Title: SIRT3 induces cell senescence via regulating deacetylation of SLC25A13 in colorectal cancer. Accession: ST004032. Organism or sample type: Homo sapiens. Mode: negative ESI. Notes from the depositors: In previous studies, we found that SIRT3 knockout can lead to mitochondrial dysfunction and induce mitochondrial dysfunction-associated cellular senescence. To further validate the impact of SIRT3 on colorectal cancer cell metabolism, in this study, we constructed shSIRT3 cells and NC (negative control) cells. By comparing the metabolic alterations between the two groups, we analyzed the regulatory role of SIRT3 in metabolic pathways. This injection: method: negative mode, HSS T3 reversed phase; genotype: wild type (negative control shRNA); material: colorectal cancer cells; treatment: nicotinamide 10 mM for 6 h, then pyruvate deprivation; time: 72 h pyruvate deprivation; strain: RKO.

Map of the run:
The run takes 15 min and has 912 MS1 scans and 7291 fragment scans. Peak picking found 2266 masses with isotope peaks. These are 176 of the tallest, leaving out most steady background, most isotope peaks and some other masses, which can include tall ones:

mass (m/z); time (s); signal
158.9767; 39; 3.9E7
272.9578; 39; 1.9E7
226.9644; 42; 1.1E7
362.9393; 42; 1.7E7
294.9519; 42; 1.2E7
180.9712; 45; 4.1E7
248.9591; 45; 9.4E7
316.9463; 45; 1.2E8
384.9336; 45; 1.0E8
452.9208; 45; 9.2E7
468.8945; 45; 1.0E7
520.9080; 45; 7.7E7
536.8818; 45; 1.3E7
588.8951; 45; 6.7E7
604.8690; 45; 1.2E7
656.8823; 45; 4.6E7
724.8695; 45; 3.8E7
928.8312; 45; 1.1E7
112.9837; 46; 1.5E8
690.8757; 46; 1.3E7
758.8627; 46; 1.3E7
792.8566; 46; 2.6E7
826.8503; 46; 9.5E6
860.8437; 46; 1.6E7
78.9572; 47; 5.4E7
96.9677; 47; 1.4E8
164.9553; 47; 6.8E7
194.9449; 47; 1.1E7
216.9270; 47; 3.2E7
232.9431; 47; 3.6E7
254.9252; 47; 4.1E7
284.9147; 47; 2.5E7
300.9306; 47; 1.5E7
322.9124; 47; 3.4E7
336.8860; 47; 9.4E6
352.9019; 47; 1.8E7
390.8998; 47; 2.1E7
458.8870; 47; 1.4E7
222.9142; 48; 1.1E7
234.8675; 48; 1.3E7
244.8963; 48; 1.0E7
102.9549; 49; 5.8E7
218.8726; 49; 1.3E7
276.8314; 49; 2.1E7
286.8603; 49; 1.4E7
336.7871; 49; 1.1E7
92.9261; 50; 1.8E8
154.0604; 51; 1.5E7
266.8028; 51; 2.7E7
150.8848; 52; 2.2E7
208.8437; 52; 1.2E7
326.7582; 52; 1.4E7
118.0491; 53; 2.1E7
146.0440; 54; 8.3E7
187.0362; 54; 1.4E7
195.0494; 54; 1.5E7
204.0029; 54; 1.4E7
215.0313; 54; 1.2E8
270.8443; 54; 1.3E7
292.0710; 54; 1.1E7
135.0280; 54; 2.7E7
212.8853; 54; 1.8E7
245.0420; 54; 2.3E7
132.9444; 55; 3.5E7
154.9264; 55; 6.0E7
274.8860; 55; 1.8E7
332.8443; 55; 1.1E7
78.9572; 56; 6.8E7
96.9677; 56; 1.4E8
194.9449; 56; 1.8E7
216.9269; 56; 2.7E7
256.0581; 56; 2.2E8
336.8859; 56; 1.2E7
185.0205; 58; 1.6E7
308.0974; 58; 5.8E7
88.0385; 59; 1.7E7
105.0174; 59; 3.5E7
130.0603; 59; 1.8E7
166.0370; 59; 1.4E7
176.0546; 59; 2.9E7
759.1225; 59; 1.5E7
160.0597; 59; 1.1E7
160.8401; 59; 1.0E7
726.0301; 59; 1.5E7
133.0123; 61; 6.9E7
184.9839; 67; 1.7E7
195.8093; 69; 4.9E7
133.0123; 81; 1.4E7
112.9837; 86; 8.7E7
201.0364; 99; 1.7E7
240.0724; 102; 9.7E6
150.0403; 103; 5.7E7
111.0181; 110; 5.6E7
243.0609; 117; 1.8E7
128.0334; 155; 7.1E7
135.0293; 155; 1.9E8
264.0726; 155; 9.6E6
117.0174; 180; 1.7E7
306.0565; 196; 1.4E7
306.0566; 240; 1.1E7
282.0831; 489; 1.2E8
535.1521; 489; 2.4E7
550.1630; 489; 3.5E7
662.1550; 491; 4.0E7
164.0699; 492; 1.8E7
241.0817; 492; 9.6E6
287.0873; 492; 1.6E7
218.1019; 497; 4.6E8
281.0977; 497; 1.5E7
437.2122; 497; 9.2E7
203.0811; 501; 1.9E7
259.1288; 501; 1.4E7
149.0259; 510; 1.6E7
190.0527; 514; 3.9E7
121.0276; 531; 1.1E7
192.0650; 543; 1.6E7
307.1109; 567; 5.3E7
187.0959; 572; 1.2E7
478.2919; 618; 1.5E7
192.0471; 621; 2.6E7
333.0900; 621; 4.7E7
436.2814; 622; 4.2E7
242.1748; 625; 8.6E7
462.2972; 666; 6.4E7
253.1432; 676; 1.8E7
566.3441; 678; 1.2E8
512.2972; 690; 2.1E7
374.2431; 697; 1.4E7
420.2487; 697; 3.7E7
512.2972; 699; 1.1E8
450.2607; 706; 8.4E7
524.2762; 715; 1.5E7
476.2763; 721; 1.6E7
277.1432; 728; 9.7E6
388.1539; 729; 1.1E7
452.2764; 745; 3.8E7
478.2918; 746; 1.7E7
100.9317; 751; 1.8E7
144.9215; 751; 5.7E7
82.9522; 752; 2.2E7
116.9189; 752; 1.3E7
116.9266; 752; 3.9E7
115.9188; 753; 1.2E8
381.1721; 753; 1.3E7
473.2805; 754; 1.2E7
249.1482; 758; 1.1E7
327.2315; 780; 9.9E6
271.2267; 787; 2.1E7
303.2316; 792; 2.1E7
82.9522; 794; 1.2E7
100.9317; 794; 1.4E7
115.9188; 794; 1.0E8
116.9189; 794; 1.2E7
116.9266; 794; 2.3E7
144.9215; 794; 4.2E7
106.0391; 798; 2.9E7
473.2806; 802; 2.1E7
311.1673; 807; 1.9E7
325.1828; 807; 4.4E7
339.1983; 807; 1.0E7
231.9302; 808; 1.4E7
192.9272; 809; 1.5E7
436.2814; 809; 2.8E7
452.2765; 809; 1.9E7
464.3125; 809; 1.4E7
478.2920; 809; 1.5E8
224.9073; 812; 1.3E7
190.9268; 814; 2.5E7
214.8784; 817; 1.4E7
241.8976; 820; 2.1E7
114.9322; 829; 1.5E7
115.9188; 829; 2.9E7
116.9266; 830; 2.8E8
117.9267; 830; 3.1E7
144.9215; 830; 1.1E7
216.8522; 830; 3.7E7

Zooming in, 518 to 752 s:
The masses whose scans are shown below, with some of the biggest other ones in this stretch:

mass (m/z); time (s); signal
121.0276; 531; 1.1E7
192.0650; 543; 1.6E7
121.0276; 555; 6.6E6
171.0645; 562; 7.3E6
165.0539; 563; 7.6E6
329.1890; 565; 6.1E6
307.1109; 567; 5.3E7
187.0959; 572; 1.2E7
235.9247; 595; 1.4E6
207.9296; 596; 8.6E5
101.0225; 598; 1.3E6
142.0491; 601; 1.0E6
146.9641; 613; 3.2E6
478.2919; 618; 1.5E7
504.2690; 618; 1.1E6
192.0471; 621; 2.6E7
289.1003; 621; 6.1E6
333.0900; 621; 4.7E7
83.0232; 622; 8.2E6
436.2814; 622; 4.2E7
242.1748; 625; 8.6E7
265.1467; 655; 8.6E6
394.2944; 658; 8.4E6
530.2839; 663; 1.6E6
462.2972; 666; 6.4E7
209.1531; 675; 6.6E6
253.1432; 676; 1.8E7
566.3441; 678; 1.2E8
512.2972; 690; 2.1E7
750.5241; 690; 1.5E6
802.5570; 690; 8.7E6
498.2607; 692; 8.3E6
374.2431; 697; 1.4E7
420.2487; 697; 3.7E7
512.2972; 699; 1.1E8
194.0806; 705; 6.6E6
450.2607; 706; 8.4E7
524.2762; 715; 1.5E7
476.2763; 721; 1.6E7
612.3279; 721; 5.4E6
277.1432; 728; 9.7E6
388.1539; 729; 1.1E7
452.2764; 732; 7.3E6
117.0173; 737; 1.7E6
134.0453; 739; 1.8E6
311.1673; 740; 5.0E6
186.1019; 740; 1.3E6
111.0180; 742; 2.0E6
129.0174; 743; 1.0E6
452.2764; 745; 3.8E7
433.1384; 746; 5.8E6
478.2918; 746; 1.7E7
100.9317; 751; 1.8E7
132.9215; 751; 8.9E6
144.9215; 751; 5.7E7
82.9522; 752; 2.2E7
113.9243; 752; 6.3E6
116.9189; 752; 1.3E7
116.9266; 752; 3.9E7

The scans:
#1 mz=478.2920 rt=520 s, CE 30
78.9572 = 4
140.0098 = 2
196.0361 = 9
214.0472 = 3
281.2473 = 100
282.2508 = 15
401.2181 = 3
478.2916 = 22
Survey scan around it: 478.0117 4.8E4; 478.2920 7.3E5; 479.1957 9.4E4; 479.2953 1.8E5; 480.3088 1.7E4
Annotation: lysophosphatidylethanolamine; LPE 18:1; C23H46NO7P; [M-H]-.
Fragment ions:
478.2916 precursor
281.2473 C18H33O2-
196.0361 C5H11NO5P-

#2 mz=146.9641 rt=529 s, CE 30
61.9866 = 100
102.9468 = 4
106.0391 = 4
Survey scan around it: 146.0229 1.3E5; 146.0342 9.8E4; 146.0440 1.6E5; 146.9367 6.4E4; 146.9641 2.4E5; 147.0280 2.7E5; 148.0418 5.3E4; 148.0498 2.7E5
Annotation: Reads as inorganic or metal-containing ion. This scan alone may not settle the call. Estimated probability 0.78. The spectrum may be mixed.

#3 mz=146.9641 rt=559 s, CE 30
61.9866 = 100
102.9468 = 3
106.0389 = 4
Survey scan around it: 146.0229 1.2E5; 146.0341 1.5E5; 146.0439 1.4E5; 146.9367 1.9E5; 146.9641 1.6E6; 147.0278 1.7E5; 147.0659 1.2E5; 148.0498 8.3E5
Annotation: Reads as inorganic or metal-containing ion. This scan alone may not settle the call. Estimated probability 0.78.

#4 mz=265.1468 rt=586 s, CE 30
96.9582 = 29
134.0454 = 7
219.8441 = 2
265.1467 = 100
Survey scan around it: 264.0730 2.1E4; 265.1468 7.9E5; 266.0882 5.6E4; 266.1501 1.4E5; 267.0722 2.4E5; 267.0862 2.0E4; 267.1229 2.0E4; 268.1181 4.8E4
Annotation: Likely Dodecyl sulfate, CCCCCCCCCCCCOS(=O)(=O)O or a close isomer (C12H26O4S, [M-H]-).

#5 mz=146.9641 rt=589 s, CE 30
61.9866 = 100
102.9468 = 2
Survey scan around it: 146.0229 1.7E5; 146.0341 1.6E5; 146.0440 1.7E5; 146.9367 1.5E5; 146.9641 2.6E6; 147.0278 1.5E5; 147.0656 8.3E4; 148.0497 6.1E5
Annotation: Reads as inorganic or metal-containing ion. This scan alone may not settle the call. Estimated probability 0.78.

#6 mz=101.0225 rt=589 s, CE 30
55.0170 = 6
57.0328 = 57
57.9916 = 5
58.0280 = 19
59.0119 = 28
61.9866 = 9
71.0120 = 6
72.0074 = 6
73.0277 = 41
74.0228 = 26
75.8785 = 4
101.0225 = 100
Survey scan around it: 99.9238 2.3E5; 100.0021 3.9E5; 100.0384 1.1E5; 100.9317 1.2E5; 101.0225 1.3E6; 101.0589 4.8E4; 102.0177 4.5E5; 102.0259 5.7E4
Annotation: Losses from the precursor: CO to 73.0277, CH2O to 71.0120, C2H2O to 59.0119, CO2 to 57.0328.

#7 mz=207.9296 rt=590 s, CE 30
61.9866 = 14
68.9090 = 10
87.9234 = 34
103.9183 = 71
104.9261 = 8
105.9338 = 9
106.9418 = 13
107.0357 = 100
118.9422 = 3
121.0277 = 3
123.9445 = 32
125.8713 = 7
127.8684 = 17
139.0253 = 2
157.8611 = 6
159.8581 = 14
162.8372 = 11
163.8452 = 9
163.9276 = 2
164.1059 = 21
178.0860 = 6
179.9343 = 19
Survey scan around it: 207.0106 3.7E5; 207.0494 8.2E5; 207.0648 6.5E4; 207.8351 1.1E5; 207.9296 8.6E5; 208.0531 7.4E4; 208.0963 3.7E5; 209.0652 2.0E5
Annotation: Reads as inorganic or metal-containing ion. Estimated probability 0.80.

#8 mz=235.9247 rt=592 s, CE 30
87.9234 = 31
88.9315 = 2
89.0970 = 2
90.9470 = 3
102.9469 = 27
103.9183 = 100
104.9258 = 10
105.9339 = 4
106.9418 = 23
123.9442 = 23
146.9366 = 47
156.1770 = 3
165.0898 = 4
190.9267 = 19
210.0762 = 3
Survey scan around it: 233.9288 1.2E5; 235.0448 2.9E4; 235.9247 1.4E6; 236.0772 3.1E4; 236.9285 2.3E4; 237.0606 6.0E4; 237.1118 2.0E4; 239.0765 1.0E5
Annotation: Reads as inorganic or metal-containing ion. Estimated probability 0.80.

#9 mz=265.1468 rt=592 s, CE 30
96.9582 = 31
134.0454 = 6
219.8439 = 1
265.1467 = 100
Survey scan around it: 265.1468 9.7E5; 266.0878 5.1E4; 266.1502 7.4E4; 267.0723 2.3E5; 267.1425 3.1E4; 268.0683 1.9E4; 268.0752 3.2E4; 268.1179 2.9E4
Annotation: Likely Dodecyl sulfate, CCCCCCCCCCCCOS(=O)(=O)O or a close isomer (C12H26O4S, [M-H]-).

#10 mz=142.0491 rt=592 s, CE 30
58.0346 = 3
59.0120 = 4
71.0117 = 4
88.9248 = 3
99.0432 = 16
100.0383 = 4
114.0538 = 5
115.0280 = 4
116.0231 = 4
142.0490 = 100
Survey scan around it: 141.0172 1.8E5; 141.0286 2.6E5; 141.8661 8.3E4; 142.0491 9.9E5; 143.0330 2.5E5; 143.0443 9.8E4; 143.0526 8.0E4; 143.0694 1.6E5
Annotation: Losses from the precursor: CO to 114.0538, C2H2O to 100.0383, HNCO to 99.0432.

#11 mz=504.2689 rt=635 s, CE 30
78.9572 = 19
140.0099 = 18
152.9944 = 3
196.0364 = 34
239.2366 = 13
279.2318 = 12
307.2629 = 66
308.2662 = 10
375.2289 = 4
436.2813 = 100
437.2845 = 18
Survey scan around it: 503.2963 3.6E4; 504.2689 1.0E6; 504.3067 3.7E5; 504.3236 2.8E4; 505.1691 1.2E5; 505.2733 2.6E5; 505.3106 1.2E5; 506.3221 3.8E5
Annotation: Tentatively the lipid LPE O-16:1 (C21H44NO6P, [M-H+HCOONa]-). Another ion of the same compound would help confirm this. Estimated probability 0.61.
Fragment ions:
436.2813 C21H43NO6P- (loss of CHNaO2)
375.2289 C19H36O5P-
307.2629 C20H35O2-
279.2318 C18H31O2-
239.2366 C16H31O-

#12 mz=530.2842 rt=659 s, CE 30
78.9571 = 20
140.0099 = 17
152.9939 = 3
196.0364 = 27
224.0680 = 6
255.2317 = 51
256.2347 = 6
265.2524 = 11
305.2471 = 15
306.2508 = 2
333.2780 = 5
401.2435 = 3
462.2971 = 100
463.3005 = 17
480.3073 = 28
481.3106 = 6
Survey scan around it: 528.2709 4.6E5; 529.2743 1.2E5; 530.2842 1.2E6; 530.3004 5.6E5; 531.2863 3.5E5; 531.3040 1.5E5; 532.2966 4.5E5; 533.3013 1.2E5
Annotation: Ion formula probably C24H46NNaO8P-. Another ion of the same compound would help confirm this.

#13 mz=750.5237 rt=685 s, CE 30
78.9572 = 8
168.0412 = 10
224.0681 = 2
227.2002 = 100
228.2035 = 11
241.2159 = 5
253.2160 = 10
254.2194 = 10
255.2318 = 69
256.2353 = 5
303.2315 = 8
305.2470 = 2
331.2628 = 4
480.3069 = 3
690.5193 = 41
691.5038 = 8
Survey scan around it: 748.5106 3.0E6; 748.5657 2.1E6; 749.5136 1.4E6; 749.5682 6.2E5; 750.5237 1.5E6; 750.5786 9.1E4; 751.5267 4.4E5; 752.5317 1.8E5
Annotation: C39H77NO10P-; most likely C38H76NO8P as [M+HCOO]-. No structure assigned. Estimated probability 0.89. Likely class: Glycerophospholipids.
Fragment ions:
303.2315 C20H31O2-
255.2318 C16H31O2-
253.2160 C16H29O2-
241.2159 C15H29O2-
227.2002 C14H27O2-
168.0412 C4H11NO4P-

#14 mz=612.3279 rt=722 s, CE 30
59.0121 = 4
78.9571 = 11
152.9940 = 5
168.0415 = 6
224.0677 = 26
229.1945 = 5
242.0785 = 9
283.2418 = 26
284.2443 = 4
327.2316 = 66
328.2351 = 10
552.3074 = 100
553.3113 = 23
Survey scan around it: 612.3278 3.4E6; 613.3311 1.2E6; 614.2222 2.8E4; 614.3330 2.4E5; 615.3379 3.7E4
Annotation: Ion formula C31H51NO9P-; adduct and structure open.

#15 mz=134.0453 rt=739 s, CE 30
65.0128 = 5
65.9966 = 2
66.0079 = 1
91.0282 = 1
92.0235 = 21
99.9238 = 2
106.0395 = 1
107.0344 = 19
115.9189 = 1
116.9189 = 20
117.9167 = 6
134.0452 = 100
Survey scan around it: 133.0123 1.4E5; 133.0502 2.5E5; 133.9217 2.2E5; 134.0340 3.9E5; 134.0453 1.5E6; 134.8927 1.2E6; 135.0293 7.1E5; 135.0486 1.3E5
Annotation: Losses from the precursor: HCN to 107.0344.

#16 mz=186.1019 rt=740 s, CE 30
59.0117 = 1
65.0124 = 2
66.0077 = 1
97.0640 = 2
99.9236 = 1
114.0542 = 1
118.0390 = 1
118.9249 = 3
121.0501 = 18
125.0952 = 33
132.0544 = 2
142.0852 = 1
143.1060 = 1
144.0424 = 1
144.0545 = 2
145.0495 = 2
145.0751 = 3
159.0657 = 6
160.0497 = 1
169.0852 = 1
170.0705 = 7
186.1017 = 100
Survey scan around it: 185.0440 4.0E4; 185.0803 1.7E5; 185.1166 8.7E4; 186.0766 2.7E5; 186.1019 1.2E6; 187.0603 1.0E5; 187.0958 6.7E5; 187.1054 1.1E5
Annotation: Unassigned.

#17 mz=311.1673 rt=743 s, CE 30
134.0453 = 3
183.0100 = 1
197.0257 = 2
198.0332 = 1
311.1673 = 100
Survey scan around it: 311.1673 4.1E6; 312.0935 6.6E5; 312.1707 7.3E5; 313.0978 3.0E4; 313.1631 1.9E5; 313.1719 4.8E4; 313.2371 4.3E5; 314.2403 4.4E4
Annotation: Ion formula C17H27O3S-; adduct and structure open. Estimated probability 0.97. Likely class: Benzene and substituted derivatives.
Fragment ions:
311.1673 precursor
198.0332 C9H10O3S-•
197.0257 C9H9O3S-
183.0100 C8H7O3S-

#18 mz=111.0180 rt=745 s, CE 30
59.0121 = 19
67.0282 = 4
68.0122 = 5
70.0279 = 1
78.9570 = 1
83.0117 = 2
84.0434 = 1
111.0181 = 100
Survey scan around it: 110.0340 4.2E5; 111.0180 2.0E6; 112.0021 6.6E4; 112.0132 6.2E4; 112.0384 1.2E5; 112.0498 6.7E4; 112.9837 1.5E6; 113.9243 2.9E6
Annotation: Losses from the precursor: HNCO to 68.0122, CO2 to 67.0282.

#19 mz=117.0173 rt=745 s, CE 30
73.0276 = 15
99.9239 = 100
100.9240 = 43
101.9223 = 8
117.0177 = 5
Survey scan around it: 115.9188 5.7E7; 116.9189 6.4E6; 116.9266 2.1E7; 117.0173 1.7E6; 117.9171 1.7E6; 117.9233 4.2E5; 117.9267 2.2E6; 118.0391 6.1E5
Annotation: Reads as inorganic or metal-containing ion. Estimated probability 0.80. The spectrum may be mixed.

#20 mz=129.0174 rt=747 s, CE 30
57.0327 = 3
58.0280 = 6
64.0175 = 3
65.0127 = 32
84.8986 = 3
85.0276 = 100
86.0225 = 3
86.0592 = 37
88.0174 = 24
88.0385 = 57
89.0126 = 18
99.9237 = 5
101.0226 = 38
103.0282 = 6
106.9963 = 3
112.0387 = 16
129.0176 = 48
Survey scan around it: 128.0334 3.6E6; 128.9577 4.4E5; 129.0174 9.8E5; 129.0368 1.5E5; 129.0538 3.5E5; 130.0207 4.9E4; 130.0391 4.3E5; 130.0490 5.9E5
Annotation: Losses from the precursor: CO to 101.0226, CO2 to 85.0276.

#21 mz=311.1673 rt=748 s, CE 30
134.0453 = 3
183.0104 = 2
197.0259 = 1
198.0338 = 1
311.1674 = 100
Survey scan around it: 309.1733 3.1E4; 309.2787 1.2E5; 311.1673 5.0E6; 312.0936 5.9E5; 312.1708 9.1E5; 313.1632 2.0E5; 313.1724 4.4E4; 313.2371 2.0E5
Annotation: Ion formula C17H27O3S-; adduct and structure open. Estimated probability 0.97. Likely class: Benzene and substituted derivatives.
Fragment ions:
311.1674 precursor
198.0338 C9H10O3S-•
197.0259 C9H9O3S-
183.0104 C8H7O3S-

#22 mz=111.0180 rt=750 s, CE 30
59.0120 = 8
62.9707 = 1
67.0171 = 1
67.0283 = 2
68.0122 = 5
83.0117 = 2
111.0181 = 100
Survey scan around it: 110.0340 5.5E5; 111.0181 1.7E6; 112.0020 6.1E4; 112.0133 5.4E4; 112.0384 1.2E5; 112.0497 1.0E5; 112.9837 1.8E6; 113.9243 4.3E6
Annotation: Losses from the precursor: HNCO to 68.0122, CO2 to 67.0283.

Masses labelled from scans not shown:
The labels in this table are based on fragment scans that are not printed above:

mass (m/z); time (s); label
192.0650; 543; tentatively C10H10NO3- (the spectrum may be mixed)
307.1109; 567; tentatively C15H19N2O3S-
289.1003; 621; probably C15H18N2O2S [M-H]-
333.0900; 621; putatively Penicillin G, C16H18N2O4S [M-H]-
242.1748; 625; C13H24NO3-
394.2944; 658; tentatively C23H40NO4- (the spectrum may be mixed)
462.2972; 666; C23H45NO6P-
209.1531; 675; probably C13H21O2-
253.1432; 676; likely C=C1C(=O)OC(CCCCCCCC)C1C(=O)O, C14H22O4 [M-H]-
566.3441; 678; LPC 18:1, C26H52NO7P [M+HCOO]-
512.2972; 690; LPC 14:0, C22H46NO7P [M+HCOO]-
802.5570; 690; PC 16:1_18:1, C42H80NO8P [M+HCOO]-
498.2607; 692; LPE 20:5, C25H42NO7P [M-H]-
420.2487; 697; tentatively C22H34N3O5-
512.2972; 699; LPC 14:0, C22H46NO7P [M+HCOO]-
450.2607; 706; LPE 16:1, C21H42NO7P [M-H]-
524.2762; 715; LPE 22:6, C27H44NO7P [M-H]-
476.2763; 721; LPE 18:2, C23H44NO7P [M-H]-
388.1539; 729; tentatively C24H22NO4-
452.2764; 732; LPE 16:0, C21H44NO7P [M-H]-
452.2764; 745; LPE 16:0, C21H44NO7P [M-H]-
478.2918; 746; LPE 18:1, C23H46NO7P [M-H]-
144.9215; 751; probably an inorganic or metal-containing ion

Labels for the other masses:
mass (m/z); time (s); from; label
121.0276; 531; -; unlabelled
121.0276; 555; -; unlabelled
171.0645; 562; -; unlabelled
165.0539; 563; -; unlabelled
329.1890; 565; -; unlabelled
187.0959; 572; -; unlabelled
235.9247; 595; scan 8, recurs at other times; probably an inorganic or metal-containing ion (perhaps background, or a peak's tail)
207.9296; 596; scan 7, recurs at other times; probably an inorganic or metal-containing ion (perhaps background, or a peak's tail)
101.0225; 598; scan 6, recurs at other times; unlabelled (perhaps background, or a peak's tail)
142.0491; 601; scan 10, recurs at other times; unlabelled (perhaps background, or a peak's tail)
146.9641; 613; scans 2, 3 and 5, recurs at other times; probably an inorganic or metal-containing ion (perhaps background, or a peak's tail)
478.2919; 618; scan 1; LPE 18:1, C23H46NO7P [M-H]-
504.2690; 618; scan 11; tentatively LPE O-16:1, C21H44NO6P [M-H+HCOONa]-
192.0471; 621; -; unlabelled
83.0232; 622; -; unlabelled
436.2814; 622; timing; probably [M-H]- of the molecule that gives 504.2690 (tentatively LPE O-16:1)
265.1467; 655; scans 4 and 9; likely Dodecyl sulfate or an isomer, C12H26O4S [M-H]-, usually a lab contaminant
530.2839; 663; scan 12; tentatively C24H46NNaO8P-
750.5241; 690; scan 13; probably C38H76NO8P [M+HCOO]-
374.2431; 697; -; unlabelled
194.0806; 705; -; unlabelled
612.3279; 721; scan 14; probably C31H51NO9P-
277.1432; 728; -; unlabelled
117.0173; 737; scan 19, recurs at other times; probably an inorganic or metal-containing ion (perhaps background, or a peak's tail)
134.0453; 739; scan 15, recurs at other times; unlabelled (perhaps background, or a peak's tail)
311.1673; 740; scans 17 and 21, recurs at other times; C17H27O3S- (perhaps background, or a peak's tail)
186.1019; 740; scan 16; unlabelled
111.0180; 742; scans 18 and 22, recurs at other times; unlabelled (perhaps background, or a peak's tail)
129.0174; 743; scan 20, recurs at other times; unlabelled (perhaps background, or a peak's tail)
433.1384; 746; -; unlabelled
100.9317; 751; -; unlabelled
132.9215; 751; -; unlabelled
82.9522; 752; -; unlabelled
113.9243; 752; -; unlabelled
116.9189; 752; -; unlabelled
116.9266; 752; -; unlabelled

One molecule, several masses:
- At 618 s, 2 masses probably come from one molecule, tentatively LPE O-16:1 (C21H44NO6P): 504.2690 [M-H+HCOONa]- and 436.2814 [M-H]-.